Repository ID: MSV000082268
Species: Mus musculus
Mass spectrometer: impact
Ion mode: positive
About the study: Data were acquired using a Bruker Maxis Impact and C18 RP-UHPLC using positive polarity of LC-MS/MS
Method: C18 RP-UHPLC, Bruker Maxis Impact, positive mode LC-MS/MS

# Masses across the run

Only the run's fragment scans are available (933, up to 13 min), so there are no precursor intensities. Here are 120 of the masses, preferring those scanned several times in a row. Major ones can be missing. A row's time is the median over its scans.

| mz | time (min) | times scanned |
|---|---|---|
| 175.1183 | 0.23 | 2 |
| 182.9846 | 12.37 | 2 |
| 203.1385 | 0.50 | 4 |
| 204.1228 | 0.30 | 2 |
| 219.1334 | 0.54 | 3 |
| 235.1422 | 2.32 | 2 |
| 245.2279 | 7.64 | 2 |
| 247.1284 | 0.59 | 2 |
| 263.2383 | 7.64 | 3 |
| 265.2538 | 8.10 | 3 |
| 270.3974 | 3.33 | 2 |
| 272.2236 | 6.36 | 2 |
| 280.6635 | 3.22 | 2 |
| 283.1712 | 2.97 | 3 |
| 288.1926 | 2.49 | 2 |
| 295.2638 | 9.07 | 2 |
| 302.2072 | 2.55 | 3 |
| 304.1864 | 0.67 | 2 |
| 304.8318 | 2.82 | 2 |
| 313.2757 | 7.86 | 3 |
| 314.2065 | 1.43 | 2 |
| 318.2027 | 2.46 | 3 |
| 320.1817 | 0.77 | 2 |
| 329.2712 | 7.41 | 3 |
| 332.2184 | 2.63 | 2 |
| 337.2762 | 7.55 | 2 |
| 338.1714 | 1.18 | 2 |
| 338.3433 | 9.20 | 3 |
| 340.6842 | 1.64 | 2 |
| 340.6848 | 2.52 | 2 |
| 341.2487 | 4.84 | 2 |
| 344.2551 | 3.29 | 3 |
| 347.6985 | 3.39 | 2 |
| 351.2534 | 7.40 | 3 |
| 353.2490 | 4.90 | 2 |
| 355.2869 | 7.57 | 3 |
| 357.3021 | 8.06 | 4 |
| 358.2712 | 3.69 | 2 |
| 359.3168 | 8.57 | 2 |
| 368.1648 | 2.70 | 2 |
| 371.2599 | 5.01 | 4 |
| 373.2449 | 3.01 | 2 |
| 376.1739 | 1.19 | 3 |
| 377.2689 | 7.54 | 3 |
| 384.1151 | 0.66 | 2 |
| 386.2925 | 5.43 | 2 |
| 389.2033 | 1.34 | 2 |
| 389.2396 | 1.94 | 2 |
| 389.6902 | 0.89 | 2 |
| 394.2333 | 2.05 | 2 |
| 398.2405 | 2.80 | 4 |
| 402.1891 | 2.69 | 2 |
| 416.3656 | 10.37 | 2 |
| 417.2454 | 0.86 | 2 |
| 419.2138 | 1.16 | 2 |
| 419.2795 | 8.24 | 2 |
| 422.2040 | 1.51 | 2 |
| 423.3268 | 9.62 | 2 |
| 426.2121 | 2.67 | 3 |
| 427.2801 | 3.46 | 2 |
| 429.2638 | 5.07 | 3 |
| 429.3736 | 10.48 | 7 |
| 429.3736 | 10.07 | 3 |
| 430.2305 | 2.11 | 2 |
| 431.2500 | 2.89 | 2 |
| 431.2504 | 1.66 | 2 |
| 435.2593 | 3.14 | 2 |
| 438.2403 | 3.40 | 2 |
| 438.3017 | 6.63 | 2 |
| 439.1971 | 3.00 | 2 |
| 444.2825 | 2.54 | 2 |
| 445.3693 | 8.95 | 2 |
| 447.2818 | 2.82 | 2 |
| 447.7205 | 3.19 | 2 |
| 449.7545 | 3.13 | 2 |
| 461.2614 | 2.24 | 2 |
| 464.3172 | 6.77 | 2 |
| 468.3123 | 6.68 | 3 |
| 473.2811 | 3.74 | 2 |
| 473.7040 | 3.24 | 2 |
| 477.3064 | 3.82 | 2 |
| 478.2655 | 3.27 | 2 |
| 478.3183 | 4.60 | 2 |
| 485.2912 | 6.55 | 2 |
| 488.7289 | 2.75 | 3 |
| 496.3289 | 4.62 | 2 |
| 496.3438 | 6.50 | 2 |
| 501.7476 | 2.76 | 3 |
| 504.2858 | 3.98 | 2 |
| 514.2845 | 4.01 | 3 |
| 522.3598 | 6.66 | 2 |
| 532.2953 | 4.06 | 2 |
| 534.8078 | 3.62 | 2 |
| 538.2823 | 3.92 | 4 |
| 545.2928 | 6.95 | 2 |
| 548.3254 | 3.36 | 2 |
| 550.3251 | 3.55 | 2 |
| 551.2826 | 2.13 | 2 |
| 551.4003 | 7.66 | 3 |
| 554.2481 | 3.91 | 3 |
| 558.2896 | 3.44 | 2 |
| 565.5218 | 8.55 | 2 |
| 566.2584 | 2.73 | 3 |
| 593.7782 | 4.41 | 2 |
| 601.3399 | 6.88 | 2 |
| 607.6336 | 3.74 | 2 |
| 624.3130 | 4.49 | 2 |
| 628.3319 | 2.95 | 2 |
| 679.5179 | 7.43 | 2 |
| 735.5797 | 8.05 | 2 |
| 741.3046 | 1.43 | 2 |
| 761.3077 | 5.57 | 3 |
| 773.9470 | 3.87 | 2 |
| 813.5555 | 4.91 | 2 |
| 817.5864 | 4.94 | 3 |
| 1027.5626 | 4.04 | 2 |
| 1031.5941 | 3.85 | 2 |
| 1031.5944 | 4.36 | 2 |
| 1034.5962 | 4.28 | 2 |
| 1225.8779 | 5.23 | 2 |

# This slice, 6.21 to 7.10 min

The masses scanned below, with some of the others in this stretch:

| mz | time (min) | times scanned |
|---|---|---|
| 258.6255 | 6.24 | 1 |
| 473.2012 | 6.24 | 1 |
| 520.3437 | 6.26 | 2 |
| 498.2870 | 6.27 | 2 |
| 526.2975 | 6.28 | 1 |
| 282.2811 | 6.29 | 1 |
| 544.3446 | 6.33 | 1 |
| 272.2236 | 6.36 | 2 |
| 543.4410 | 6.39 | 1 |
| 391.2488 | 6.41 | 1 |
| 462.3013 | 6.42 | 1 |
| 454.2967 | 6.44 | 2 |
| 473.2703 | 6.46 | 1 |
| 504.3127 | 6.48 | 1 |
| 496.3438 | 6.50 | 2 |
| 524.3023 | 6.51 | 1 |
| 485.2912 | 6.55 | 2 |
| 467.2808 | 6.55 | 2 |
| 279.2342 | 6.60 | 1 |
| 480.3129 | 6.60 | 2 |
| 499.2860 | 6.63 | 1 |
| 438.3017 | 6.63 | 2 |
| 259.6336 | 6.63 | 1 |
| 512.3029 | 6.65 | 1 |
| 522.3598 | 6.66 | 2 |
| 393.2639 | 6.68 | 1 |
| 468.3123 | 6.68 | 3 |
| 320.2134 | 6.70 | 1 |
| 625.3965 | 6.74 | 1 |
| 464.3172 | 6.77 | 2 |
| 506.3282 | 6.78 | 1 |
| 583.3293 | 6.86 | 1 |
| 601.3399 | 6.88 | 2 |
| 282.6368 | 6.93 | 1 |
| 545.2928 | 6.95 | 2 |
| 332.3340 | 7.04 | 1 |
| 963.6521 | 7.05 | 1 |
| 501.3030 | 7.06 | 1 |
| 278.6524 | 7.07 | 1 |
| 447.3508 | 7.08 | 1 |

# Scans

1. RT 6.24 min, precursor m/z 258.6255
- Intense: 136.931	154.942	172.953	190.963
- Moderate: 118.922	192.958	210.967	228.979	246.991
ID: Reads as inorganic or metal-containing ion. (p = 0.80)

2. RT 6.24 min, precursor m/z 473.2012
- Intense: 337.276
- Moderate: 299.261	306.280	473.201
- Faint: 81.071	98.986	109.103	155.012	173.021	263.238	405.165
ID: Tentative composition C20H34NaO11+. This spectrum alone may not be enough to confirm it. Some main peaks are unassigned, so the spectrum may be mixed.

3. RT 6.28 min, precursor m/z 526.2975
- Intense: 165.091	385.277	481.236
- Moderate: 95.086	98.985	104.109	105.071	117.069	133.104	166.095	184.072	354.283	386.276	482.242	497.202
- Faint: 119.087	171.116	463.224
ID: Composition C27H45NO7P+; not identified further. (p = 0.96). Class: Glycerophospholipids. A better scan would help confirm this.
Peak formulas, by exact mass: m/z 481.236 C25H38O7P+ | m/z 463.224 C25H36O6P+ | m/z 385.277 C25H37O3+ | m/z 354.283 C24H36NO+ | m/z 184.072 C5H15NO4P+ | m/z 171.116 C13H15+ | m/z 165.091 C10H13O2+ | m/z 119.087 C9H11+ | m/z 117.069 C9H9+ | m/z 105.071 C8H9+ | m/z 104.109 C5H14NO+ | m/z 98.985 H4O4P+ | m/z 95.086 C7H11+

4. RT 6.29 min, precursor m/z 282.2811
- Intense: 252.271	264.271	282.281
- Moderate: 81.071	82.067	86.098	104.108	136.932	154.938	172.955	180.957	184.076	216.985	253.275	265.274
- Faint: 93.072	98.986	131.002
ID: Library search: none. Formula: undetermined. Mass differences fit H2O to 264.271, CH2O to 252.271. Fragments with one fitting formula: 104.108 C5H14NO+, 86.098 C5H12N+, 81.071 C6H9+. Commonly read as 104.108 (choline), though other structures fit.

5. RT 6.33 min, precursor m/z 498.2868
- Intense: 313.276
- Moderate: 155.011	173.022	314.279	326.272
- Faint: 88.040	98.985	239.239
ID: Likely the lipid LPS 16:0 (C22H44NO9P, [M+H]+). (p = 0.76).
Peak formulas, by exact mass: m/z 326.272 C19H36NO3+ | m/z 313.276 C19H37O3+ | m/z 239.239 C16H31O+ | m/z 173.022 C3H10O6P+ | m/z 155.011 C3H8O5P+ | m/z 98.985 H4O4P+ | m/z 88.040 C3H6NO2+

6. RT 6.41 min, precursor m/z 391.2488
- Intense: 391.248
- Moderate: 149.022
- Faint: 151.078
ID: Tentatively the lipid MG 18:3;O (C21H36O5, [M+Na]+). Another ion of the same compound would help confirm this. (p = 0.65).
Peak formulas, by exact mass: m/z 391.248 C21H36NaO5+ precursor | m/z 149.022 C6H6NaO3+

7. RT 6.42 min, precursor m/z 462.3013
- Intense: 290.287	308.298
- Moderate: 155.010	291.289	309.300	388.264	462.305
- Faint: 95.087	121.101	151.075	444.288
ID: Likely the lipid LPE O-18:3 (C23H44NO6P, [M+H]+). (p = 0.85).
Peak formulas, by exact mass: m/z 462.305 C23H45NO6P+ precursor | m/z 444.288 C23H43NO5P+ | m/z 388.264 C20H39NO4P+ | m/z 308.298 C20H38NO+ | m/z 290.287 C20H36N+ | m/z 155.010 C3H8O5P+ | m/z 151.075 C9H11O2+ | m/z 121.101 C9H13+

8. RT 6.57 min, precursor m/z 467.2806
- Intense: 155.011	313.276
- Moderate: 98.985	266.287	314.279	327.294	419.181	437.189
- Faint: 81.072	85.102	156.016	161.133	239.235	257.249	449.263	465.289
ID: Composition C22H44O8P+; not identified further. (p = 0.95). Class: Glycerophospholipids.
Peak formulas, by exact mass: m/z 313.276 C19H37O3+ | m/z 257.249 C16H33O2+ | m/z 239.235 C16H31O+ | m/z 161.133 C12H17+ | m/z 155.011 C3H8O5P+ | m/z 98.985 H4O4P+ | m/z 85.102 C6H13+

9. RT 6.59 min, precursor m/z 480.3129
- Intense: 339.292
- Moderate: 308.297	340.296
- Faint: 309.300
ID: [M+H]+ of LPE 18:1, C23H46NO7P (rule-based lipid annotation). The chain is known only by its carbons and double bonds.
Peak formulas, by exact mass: m/z 339.292 C21H39O3+ | m/z 308.297 C20H38NO+

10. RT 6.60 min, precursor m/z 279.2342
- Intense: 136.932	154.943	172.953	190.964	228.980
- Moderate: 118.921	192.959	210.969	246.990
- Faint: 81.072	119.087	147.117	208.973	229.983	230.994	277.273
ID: Reads as inorganic or metal-containing ion. (p = 0.80)

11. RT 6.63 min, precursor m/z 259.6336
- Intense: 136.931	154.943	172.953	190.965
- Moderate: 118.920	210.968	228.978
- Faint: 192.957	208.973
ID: Reads as inorganic or metal-containing ion. (p = 0.80)

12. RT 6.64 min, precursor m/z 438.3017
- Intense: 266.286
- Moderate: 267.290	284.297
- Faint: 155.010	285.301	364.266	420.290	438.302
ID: [M+H]+ of C21H44NO6P. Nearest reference: LPE O-16:1; the fit is partial. Double-bond position and branching are not determined. Class: ether lysophosphatidylethanolamine.
Peak formulas, by exact mass: m/z 438.302 C21H45NO6P+ precursor | m/z 284.297 C18H38NO+ | m/z 266.286 C18H36N+ | m/z 155.010 C3H8O5P+

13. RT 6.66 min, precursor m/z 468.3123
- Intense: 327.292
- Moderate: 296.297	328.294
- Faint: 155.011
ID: Fragments are those of a lysophosphatidylethanolamine. Mass fits LPE 17:0, C22H46NO7P, as [M+H]+. The spectrum gives chain length, not branching or attachment site.
Peak formulas, by exact mass: m/z 327.292 C20H39O3+ | m/z 296.297 C19H38NO+ | m/z 155.011 C3H8O5P+

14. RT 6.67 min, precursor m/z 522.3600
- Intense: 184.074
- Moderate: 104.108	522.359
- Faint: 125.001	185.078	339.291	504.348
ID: Fragments are those of a lysophosphatidylcholine. Mass fits LPC 18:1, C26H52NO7P, as [M+H]+. The chain is known only by its carbons and double bonds.
Peak formulas, by exact mass: m/z 522.359 C26H53NO7P+ precursor | m/z 504.348 C26H51NO6P+ | m/z 339.291 C21H39O3+ | m/z 184.074 C5H15NO4P+ | m/z 125.001 C2H6O4P+ | m/z 104.108 C5H14NO+

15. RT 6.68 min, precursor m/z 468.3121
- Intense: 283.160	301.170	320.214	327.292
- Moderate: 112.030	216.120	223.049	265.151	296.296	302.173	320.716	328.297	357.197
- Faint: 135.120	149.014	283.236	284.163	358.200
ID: Level 3: LPE 17:0 | C22H46NO7P | [M+H]+. The spectrum gives chain length, not branching or attachment site.
Peak formulas, by exact mass: m/z 358.200 C14H33NO7P+ | m/z 327.292 C20H39O3+ | m/z 296.296 C19H38NO+

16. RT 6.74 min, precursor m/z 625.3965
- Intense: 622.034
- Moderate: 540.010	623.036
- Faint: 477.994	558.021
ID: Tentative composition C34H57O10+. This spectrum alone may not be enough to confirm it. Some main peaks are unassigned, so the spectrum may be mixed.

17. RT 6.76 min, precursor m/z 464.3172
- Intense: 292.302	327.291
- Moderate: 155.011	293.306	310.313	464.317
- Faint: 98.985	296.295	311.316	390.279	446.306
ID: Tentatively the lipid LPE O-18:2 (C23H46NO6P, [M+H]+). (p = 0.55).
Peak formulas, by exact mass: m/z 464.317 C23H47NO6P+ precursor | m/z 446.306 C23H45NO5P+ | m/z 390.279 C20H41NO4P+ | m/z 327.291 C20H39O3+ | m/z 310.313 C20H40NO+ | m/z 296.295 C19H38NO+ | m/z 292.302 C20H38N+ | m/z 155.011 C3H8O5P+ | m/z 98.985 H4O4P+

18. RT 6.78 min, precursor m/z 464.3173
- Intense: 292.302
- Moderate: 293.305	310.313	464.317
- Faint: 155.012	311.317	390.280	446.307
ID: Ion C23H47NO6P+, likely [M+H]+ of C23H46NO6P; structure open. (p = 0.99). Class: Glycerophospholipids.
Peak formulas, by exact mass: m/z 464.317 C23H47NO6P+ precursor | m/z 446.307 C23H45NO5P+ | m/z 390.280 C20H41NO4P+ | m/z 310.313 C20H40NO+ | m/z 292.302 C20H38N+ | m/z 155.012 C3H8O5P+
Possible structures for C23H46NO6P [M+H]+ (probability): CCCCCC=CCC=CCCCCCCCCNCCOP(=O)(O)OCC(O)CO (in silico), p=14% | none of these, p=86%

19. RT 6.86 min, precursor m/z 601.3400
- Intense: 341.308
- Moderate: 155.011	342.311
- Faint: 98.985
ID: Likely the lipid LPI 18:0 (C27H53O12P, [M+H]+). (p = 0.78).
Peak formulas, by exact mass: m/z 341.308 C21H41O3+ | m/z 155.011 C3H8O5P+ | m/z 98.985 H4O4P+

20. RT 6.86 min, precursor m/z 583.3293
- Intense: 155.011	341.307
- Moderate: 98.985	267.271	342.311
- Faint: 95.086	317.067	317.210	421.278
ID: Likely the lipid LPI 18:0 (C27H53O12P, [M+H-H2O]+). (p = 0.78).
Peak formulas, by exact mass: m/z 421.278 C21H41O8+ | m/z 341.307 C21H41O3+ | m/z 317.210 C20H29O3+ | m/z 267.271 C18H35O+ | m/z 155.011 C3H8O5P+ | m/z 98.985 H4O4P+ | m/z 95.086 C7H11+

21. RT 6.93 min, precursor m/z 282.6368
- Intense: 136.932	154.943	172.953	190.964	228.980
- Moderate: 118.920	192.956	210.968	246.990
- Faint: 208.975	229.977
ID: Reads as inorganic or metal-containing ion. (p = 0.80)

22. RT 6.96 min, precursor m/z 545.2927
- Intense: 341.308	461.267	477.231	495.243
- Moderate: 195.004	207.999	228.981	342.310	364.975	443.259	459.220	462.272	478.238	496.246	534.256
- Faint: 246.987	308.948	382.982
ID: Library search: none. Ranked ion formulas (unconfirmed): C30H42KN4O3+ 0.49. Mass differences fit C5H8 to 477.231.

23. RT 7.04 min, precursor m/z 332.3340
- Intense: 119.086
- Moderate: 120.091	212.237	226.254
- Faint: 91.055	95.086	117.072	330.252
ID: Tentatively dodecyl-[(4-ethylphenyl)methyl]-dimethylazanium, CCCCCCCCCCCC[N+](C)(C)Cc1ccc(CC)cc1 or a related isomer (C23H42N, [M]+). (p = 0.58).
Peak formulas, by exact mass: m/z 226.254 C15H32N+ | m/z 212.237 C14H30N+ | m/z 119.086 C9H11+ | m/z 117.072 C9H9+ | m/z 95.086 C7H11+ | m/z 91.055 C7H7+

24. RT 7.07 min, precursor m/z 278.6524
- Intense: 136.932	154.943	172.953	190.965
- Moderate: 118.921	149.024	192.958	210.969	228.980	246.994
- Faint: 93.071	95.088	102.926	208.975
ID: Reads as inorganic or metal-containing ion. (p = 0.80)

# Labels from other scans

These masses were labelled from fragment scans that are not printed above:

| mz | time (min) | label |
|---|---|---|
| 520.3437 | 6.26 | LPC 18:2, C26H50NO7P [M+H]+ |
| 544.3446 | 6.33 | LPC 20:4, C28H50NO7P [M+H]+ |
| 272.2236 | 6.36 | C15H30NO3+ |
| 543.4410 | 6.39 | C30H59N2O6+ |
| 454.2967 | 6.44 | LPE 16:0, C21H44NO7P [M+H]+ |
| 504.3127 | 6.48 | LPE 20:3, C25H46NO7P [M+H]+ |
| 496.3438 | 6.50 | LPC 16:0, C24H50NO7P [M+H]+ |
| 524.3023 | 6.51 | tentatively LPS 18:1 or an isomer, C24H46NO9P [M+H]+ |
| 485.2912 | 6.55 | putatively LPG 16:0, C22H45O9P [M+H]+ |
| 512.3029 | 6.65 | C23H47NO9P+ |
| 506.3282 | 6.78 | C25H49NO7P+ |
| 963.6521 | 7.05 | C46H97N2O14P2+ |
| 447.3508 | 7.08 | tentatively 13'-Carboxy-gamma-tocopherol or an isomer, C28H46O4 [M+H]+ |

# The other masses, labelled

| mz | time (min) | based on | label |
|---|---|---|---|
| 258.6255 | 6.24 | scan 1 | probably an inorganic or metal-containing ion |
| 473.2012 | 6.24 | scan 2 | tentatively C20H34NaO11+ (the spectrum may be mixed) |
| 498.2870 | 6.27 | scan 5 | likely LPS 16:0, C22H44NO9P [M+H]+ |
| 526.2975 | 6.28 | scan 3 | probably C27H45NO7P+ |
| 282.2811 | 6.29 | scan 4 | unknown |
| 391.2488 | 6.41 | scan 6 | tentatively MG 18:3;O, C21H36O5 [M+Na]+ |
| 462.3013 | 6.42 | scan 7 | likely LPE O-18:3, C23H44NO6P [M+H]+ |
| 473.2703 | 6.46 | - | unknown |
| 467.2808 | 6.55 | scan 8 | C22H44O8P+ |
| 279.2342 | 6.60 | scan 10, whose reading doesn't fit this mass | unknown |
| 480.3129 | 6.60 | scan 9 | LPE 18:1, C23H46NO7P [M+H]+ |
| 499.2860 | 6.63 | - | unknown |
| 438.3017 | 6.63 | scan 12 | tentatively LPE O-16:1 or an isomer, C21H44NO6P [M+H]+ |
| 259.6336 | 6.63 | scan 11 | probably an inorganic or metal-containing ion |
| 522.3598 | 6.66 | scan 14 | LPC 18:1, C26H52NO7P [M+H]+ |
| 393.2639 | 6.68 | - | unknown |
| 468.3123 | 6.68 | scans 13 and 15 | LPE 17:0, C22H46NO7P [M+H]+ |
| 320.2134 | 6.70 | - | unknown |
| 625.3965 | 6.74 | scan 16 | tentatively C34H57O10+ (the spectrum may be mixed) |
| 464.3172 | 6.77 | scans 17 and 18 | tentatively LPE O-18:2, C23H46NO6P [M+H]+ |
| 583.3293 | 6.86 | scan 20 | likely LPI 18:0, C27H53O12P [M+H-H2O]+ |
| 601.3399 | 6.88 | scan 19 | likely LPI 18:0, C27H53O12P [M+H]+ |
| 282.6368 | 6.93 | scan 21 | probably an inorganic or metal-containing ion |
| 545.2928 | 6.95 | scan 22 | unknown |
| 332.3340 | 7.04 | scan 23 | tentatively dodecyl-[(4-ethylphenyl)methyl]-dimethylazanium or an isomer, C23H42N [M]+, usually a lab contaminant |
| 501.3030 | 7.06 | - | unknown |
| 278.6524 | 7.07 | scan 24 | probably an inorganic or metal-containing ion |